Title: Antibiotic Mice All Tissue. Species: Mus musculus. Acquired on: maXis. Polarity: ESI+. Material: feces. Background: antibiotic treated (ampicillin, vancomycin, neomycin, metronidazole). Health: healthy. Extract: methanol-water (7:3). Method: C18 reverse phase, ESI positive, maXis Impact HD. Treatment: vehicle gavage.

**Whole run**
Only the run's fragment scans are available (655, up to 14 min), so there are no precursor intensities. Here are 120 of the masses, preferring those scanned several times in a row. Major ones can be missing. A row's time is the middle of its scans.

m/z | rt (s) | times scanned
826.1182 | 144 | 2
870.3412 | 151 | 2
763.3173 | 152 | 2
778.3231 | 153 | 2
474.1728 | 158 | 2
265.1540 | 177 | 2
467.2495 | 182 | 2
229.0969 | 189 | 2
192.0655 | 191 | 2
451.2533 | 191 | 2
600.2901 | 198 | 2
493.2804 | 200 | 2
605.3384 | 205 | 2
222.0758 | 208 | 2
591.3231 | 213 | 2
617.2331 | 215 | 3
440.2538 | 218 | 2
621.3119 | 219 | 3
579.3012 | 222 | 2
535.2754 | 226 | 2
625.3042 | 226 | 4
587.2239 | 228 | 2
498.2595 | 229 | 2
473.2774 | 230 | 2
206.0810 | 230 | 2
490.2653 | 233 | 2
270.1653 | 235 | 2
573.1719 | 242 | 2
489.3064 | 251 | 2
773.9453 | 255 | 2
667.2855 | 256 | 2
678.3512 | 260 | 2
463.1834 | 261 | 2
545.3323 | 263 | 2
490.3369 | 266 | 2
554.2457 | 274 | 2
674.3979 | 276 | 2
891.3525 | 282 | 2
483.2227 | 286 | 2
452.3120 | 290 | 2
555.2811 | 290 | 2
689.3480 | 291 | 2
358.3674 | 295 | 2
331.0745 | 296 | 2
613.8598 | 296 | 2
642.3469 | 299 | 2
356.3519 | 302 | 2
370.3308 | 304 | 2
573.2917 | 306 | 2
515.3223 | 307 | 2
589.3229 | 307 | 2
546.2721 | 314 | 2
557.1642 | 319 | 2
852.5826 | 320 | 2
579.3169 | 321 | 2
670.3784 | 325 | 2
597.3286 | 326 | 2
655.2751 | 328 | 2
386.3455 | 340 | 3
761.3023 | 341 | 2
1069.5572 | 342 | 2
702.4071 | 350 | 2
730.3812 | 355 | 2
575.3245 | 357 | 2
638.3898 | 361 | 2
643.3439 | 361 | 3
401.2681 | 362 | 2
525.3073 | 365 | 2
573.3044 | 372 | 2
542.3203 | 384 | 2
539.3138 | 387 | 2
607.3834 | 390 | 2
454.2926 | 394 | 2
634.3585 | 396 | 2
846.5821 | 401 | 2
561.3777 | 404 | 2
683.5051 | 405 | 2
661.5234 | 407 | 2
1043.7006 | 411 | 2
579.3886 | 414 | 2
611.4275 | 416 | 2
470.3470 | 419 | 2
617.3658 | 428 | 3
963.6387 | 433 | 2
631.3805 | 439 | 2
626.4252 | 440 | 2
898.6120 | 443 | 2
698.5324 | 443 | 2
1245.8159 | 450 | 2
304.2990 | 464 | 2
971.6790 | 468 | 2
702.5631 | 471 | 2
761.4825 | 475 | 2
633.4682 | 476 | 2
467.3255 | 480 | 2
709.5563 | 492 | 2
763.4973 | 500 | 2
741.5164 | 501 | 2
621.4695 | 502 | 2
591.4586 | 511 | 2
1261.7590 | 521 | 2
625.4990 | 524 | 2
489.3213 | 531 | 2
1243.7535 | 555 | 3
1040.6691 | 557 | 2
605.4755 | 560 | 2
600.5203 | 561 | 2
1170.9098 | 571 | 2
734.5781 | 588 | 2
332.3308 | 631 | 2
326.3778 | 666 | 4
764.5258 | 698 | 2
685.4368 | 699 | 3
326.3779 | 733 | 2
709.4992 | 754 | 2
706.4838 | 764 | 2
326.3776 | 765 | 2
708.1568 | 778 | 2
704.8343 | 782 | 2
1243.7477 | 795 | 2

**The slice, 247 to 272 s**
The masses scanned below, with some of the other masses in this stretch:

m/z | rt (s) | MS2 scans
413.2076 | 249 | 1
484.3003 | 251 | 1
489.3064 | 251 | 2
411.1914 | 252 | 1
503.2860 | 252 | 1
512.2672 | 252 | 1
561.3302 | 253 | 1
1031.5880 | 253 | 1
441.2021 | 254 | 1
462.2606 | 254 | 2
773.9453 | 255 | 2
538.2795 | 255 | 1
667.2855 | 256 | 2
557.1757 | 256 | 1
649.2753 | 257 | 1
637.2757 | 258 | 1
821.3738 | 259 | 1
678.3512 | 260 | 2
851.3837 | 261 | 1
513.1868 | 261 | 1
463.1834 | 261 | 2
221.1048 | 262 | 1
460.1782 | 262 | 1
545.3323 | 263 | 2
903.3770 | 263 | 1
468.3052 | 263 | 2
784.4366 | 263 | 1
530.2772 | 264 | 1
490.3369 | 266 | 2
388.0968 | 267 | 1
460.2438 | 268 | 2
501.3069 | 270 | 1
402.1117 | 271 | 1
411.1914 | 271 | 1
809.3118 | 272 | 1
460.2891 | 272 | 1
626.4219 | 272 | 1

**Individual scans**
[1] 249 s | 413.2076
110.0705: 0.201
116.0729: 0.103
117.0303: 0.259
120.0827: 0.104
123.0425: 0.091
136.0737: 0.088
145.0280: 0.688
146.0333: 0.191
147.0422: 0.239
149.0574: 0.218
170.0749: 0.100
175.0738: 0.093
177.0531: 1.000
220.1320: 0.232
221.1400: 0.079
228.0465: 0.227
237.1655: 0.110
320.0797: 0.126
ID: Tentative composition C23H29N2O5+. This scan alone may not settle the call.

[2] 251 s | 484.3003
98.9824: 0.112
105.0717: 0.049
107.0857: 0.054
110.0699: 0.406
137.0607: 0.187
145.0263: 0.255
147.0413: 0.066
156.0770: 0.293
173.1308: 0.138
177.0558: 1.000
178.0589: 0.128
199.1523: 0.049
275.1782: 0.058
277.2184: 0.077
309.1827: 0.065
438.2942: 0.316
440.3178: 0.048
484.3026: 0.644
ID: Losses from the precursor: CH2O2 to 438.2942. By mass alone: 107.0857 C8H11+. No formula scored well. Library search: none.

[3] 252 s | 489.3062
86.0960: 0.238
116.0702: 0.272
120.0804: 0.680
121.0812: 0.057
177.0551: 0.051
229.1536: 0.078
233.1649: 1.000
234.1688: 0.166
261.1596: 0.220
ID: Ion formula C26H41N4O5+; adduct and structure open. Confidence 1.00. Class: Polypeptides.
Peak formulas, by exact mass: 261.1596 C15H21N2O2+; 233.1649 C14H21N2O+; 229.1536 C11H21N2O3+; 177.0551 C10H9O3+; 120.0804 C8H10N+; 116.0702 C5H10NO2+; 86.0960 C5H12N+

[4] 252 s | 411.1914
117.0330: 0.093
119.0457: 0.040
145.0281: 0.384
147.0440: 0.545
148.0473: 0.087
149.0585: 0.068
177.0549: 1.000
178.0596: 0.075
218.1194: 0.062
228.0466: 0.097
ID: Tentatively COc1cc(C=CC(=O)NCCCCNC(=O)C=Cc2ccc(O)cc2)ccc1O (C23H26N2O5, [M+H]+). Confidence 0.70. Class: Cinnamic acids and derivatives.
Peak formulas, by exact mass: 177.0549 C10H9O3+; 147.0440 C9H7O2+; 145.0281 C9H5O2+; 119.0457 C3H7N2O3+; 117.0330 C8H5O+
Possible structures for C23H26N2O5 [M+H]+ (probability): COc1cc(C=CC(=O)NCCCCNC(=O)C=Cc2ccc(O)cc2)ccc1O (70%); Coumaroyl feruloylputrescine, COc1cc(C=CC(=O)N(CCCCN)C(=O)C=Cc2ccc(O)cc2)ccc1O (4%); other (26%)

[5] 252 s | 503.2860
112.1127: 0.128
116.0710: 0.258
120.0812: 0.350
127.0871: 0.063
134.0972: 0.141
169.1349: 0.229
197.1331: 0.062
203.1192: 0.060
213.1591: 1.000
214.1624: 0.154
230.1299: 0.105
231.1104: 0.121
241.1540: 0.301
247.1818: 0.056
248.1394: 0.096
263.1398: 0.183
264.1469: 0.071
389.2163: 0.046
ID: Likely formula C26H38N4O6 ([M+H]+, ion C26H39N4O6+). Confidence 0.90.
Peak formulas, by exact mass: 248.1394 C13H18N3O2+; 241.1540 C12H21N2O3+; 230.1299 C15H18O2+•; 213.1591 C11H21N2O2+; 197.1331 C15H17+; 134.0972 C9H12N+; 127.0871 C6H11N2O+; 120.0812 C8H10N+; 116.0710 C5H10NO2+; 112.1127 C7H14N+

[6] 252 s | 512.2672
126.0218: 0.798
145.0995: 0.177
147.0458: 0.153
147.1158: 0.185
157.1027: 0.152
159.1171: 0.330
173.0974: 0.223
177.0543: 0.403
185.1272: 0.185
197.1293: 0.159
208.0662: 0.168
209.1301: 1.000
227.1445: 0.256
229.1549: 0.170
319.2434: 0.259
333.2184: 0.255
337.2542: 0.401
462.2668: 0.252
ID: Ion formula C26H42NO7S+; adduct and structure open. This scan alone may not settle the call.

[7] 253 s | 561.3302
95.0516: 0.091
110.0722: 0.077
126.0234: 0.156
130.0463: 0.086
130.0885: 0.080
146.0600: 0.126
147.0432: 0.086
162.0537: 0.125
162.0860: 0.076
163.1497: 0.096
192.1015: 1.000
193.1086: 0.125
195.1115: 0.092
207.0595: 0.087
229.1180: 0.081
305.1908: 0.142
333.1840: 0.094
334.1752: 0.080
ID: Tentative composition C29H45N4O7+. This scan alone may not settle the call. Confidence 0.57.
Peak formulas, by exact mass: 334.1752 C17H24N3O4+; 305.1908 C22H25O+; 229.1180 C10H17N2O4+; 193.1086 C9H13N4O+; 192.1015 C11H14NO2+; 162.0537 C7H6N4O+•; 147.0432 C9H7O2+; 146.0600 C9H8NO+

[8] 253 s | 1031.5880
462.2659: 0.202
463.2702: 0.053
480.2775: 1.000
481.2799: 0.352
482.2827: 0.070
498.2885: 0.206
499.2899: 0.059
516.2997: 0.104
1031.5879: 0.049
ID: Ion formula C52H91N2O14S2+; adduct and structure open. Confidence 1.00. Class: Steroids and steroid derivatives.
Peak formulas, by exact mass: 1031.5879 precursor; 480.2775 C26H42NO5S+; 462.2659 C26H40NO4S+

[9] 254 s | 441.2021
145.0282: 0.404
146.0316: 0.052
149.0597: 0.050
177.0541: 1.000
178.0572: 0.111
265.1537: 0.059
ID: Level 3: C24H28N2O6 | [M+H]+ | Diferuloyl putrescine or isomer | COc1cc(C=CC(=O)NCCCCNC(=O)C=Cc2ccc(O)c(OC)c2)ccc1O. Belongs to Benzenoids / Phenols.
Peak formulas, by exact mass: 265.1537 C14H21N2O3+ loss of C10H8O3; 177.0541 C10H9O3+; 149.0597 C9H9O2+; 145.0282 C9H5O2+

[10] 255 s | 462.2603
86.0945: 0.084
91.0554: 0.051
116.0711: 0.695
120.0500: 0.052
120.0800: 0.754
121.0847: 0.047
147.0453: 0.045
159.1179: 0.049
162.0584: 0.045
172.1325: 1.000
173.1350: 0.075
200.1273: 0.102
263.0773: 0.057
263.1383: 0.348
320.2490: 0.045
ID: Tentative composition C24H36N3O6+. Confidence 0.57.
Peak formulas, by exact mass: 263.1383 C14H19N2O3+ loss of C10H17NO3; 200.1273 C10H18NO3+; 172.1325 C9H18NO2+; 120.0800 C8H10N+; 116.0711 C5H10NO2+

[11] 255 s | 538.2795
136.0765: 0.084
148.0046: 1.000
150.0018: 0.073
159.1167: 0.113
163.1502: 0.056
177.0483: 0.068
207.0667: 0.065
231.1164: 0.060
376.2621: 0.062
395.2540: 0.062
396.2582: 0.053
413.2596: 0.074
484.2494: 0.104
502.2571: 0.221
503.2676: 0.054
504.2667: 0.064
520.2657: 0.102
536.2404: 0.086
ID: Ion formula C26H45NNaO7S+; adduct and structure open. Confidence 0.99. Class: Steroids and steroid derivatives.
Peak formulas, by exact mass: 231.1164 C18H15+; 159.1167 C12H15+; 148.0046 C2H7NNaO3S+; 136.0765 C8H10NO+

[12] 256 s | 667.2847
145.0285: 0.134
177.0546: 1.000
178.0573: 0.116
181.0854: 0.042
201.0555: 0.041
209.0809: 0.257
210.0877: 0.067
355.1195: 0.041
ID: Tentative composition C35H43N2O11+. Confidence 0.75.
Peak formulas, by exact mass: 209.0809 C11H13O4+; 181.0854 C10H13O3+; 177.0546 C10H9O3+; 145.0285 C9H5O2+

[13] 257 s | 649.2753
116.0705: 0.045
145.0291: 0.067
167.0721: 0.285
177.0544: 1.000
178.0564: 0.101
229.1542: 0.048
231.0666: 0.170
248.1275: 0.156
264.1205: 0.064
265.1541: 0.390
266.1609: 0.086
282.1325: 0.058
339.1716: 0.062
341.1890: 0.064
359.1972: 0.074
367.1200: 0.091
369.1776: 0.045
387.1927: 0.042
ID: Likely formula C35H40N2O10 ([M+H]+, ion C35H41N2O10+). Confidence 0.78.
Peak formulas, by exact mass: 359.1972 C20H27N2O4+; 341.1890 C25H25O+; 282.1325 C14H20NO5+; 265.1541 C14H21N2O3+; 248.1275 C14H18NO3+; 229.1542 C11H21N2O3+; 177.0544 C10H9O3+; 167.0721 C12H9N+•; 145.0291 C9H5O2+; 116.0705 C5H10NO2+

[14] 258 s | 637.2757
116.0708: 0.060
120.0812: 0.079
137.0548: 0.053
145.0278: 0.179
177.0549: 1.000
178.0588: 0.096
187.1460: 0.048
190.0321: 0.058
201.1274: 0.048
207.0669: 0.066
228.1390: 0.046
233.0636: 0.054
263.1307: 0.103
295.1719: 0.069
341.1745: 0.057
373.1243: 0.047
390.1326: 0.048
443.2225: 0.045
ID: By mass alone: 120.0812 C8H10N+, 116.0708 C5H10NO2+. No formula scored well. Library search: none.

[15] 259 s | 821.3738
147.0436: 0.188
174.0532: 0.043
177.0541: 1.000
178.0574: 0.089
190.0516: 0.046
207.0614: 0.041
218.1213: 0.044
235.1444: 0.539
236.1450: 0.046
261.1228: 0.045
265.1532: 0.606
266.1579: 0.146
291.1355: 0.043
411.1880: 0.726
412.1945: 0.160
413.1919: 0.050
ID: Tentative composition C46H53N4O10+. Confidence 0.90.
Peak formulas, by exact mass: 261.1228 C14H17N2O3+; 235.1444 C13H19N2O2+; 207.0614 C6H11N2O6+; 177.0541 C10H9O3+; 147.0436 C9H7O2+

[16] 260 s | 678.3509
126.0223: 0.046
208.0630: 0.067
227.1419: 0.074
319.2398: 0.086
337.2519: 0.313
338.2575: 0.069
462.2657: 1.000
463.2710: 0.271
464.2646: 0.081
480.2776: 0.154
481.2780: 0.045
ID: Likely formula C32H55NO12S ([M+H]+, ion C32H56NO12S+). Confidence 0.95. Class: Steroids and steroid derivatives.
Peak formulas, by exact mass: 480.2776 C26H42NO5S+ loss of C6H14O7; 464.2646 C25H38NO7+; 337.2519 C24H33O+; 227.1419 C16H19O+; 208.0630 C7H14NO4S+; 126.0223 C2H8NO3S+
Possible structures for C32H55NO12S [M+H]+ (probability): CC(CCC(=O)NCCS(=O)(=O)O)C1CCC2C3C(O)CC4CC(OC5OC(CO)C(O)C(O)C5O)CCC4(C)C3CC(O)C12C (43%); other (57%)

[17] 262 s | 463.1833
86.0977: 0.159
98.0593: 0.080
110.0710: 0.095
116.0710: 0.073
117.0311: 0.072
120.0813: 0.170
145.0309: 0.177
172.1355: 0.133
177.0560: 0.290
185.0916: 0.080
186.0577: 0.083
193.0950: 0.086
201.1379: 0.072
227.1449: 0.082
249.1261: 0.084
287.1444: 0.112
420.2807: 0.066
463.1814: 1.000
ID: Ion formula C24H28N2NaO6+; adduct and structure open. This ion alone may not settle the call.

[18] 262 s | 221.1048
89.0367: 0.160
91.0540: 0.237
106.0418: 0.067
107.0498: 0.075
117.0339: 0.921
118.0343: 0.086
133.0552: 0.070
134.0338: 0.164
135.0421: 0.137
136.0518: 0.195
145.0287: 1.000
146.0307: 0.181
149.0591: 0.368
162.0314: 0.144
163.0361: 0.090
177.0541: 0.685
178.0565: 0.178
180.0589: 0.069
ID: Reads as calcium adduct ion (CaC6H19N3O3+). Confidence 0.62.

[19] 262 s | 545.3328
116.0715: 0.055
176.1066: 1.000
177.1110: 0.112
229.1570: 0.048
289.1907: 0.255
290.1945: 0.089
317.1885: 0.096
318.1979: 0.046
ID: Likely formula C29H44N4O6 ([M+H]+, ion C29H45N4O6+). Confidence 0.78.
Peak formulas, by exact mass: 289.1907 C17H25N2O2+; 176.1066 C11H14NO+

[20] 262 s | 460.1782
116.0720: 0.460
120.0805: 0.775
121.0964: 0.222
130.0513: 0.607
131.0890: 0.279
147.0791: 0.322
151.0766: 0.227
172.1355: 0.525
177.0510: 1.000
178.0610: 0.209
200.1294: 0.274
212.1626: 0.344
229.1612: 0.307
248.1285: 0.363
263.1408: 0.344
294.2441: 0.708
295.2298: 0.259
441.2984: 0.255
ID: By mass alone: 121.0964 C4H13N2O2+, 120.0805 C8H10N+. No formula scored well. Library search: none.

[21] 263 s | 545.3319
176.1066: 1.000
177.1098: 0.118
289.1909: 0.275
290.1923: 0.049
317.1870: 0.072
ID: Likely formula C29H44N4O6 ([M+H]+, ion C29H45N4O6+). Confidence 0.79.
Peak formulas, by exact mass: 289.1909 C17H25N2O2+; 176.1066 C11H14NO+

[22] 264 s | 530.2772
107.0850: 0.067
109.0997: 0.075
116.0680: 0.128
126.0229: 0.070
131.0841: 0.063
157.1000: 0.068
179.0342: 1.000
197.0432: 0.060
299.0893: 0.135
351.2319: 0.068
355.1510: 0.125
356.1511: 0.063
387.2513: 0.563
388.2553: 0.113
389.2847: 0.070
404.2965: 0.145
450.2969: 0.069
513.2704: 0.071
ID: Likely formula C26H40O8S ([M+NH4]+, ion C26H44NO8S+). Confidence 0.72.
Peak formulas, by exact mass: 387.2513 C24H35O4+; 356.1511 C17H26NO5S+ loss of C9H18O3; 351.2319 C24H31O2+; 179.0342 C9H7O4+; 157.1000 C12H13+; 107.0850 C8H11+
Possible structures (probability): CC(C=CC(=O)NCCS(=O)(=O)O)C1CCC2C3C(O)C(O)C4CC(O)CCC4(C)C3CC(O)C12C as [M+H]+ (6%); CC(CCC(=O)OCCS(=O)(=O)O)C1CCC2C3C(O)CC4CC(=O)CCC4(C)C3CC(=O)C12C as [M+NH4]+ (4%); CC(=O)C1(C)C(C(C)CCC(=O)OCCS(=O)(=O)O)CCC1C1CC2(C)CCC(=O)CC2CC1=O as [M+NH4]+ (4%); other (86%)

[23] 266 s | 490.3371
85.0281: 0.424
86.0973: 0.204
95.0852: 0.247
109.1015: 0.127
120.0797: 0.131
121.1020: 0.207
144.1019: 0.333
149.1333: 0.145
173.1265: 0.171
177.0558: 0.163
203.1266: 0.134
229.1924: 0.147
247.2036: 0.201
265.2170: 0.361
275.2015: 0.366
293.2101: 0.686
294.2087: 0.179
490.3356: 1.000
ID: By mass alone: 144.1019 C7H14NO2+, 109.1015 C8H13+, 95.0852 C7H11+, 85.0281 C4H5O2+. No formula scored well. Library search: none.

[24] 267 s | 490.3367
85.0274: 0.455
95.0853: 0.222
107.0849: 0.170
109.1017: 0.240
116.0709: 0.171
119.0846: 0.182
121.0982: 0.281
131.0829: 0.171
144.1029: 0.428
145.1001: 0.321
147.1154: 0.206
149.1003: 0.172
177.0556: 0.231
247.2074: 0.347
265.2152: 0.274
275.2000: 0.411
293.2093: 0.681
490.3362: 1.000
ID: By mass alone: 116.0709 C5H10NO2+, 107.0849 C8H11+, 95.0853 C7H11+. No formula scored well. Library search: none.

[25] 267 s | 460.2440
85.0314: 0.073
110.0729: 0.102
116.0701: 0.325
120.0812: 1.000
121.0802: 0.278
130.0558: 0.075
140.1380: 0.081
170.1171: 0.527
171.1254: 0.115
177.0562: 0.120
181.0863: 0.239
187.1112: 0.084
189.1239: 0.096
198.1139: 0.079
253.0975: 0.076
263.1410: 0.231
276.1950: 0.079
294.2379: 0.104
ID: Likely formula C24H33N3O6 ([M+H]+, ion C24H34N3O6+). This scan alone may not settle the call. Confidence 0.87.
Peak formulas, by exact mass: 276.1950 C17H26NO2+ loss of C7H8N2O4; 263.1410 C17H17N3+•; 253.0975 C15H13N2O2+; 189.1239 C8H17N2O3+; 187.1112 C13H15O+; 181.0863 C10H13O3+; 177.0562 C13H7N+•; 170.1171 C9H16NO2+; 120.0812 C8H10N+; 116.0701 C5H10NO2+

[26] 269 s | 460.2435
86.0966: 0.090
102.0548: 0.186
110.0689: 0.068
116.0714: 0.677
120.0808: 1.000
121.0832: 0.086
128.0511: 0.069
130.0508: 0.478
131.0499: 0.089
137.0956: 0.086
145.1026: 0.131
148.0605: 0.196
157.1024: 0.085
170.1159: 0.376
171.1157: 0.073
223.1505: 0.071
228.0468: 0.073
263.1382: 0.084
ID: Tentative composition C24H34N3O6+. Confidence 0.54.
Peak formulas, by exact mass: 263.1382 C14H19N2O3+ loss of C10H15NO3; 171.1157 C13H15+; 148.0605 C5H10NO4+; 137.0956 C9H13O+; 131.0499 C9H7O+; 120.0808 C8H10N+; 116.0714 C5H10NO2+; 102.0548 C4H8NO2+; 86.0966 C5H12N+

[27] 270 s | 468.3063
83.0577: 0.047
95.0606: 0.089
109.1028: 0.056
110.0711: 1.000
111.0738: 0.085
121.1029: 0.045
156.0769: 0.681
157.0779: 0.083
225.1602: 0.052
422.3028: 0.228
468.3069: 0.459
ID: Likely formula C24H41N3O6 ([M+H]+, ion C24H42N3O6+). Confidence 0.91.
Peak formulas, by exact mass: 468.3069 precursor; 225.1602 C12H21N2O2+; 156.0769 C6H10N3O2+; 110.0711 C5H8N3+; 95.0606 C5H7N2+

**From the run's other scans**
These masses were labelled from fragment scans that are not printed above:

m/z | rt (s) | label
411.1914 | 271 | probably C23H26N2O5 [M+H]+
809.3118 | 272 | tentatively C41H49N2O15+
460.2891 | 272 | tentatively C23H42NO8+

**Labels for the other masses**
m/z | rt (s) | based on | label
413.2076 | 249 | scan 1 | tentatively C23H29N2O5+
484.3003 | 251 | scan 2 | unknown
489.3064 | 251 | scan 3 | C26H41N4O5+
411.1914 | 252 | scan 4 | tentatively COc1cc(C=CC(=O)NCCCCNC(=O)C=Cc2ccc(O)cc2)ccc1O, C23H26N2O5 [M+H]+
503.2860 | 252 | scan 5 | probably C26H38N4O6 [M+H]+
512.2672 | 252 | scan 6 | probably C26H42NO7S+
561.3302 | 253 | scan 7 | tentatively C29H45N4O7+
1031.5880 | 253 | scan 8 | C52H91N2O14S2+
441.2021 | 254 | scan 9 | tentatively Diferuloyl putrescine or an isomer, C24H28N2O6 [M+H]+
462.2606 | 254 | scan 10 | tentatively C24H36N3O6+
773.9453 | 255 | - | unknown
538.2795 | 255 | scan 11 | C26H45NNaO7S+
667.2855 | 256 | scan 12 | tentatively C35H43N2O11+
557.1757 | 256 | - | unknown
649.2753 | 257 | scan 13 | probably C35H40N2O10 [M+H]+
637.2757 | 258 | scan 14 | unknown
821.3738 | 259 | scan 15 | tentatively C46H53N4O10+
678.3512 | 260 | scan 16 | probably C32H55NO12S [M+H]+
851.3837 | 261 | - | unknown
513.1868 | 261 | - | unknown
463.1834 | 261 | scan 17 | probably C24H28N2NaO6+
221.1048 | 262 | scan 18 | probably a calcium adduct ion
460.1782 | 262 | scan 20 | unknown
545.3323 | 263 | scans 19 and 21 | probably C29H44N4O6 [M+H]+
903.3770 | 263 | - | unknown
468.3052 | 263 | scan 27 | probably C24H41N3O6 [M+H]+
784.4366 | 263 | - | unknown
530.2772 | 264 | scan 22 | probably C26H40O8S [M+NH4]+
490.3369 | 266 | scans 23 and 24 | unknown
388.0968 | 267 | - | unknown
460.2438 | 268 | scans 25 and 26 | probably C24H33N3O6 [M+H]+
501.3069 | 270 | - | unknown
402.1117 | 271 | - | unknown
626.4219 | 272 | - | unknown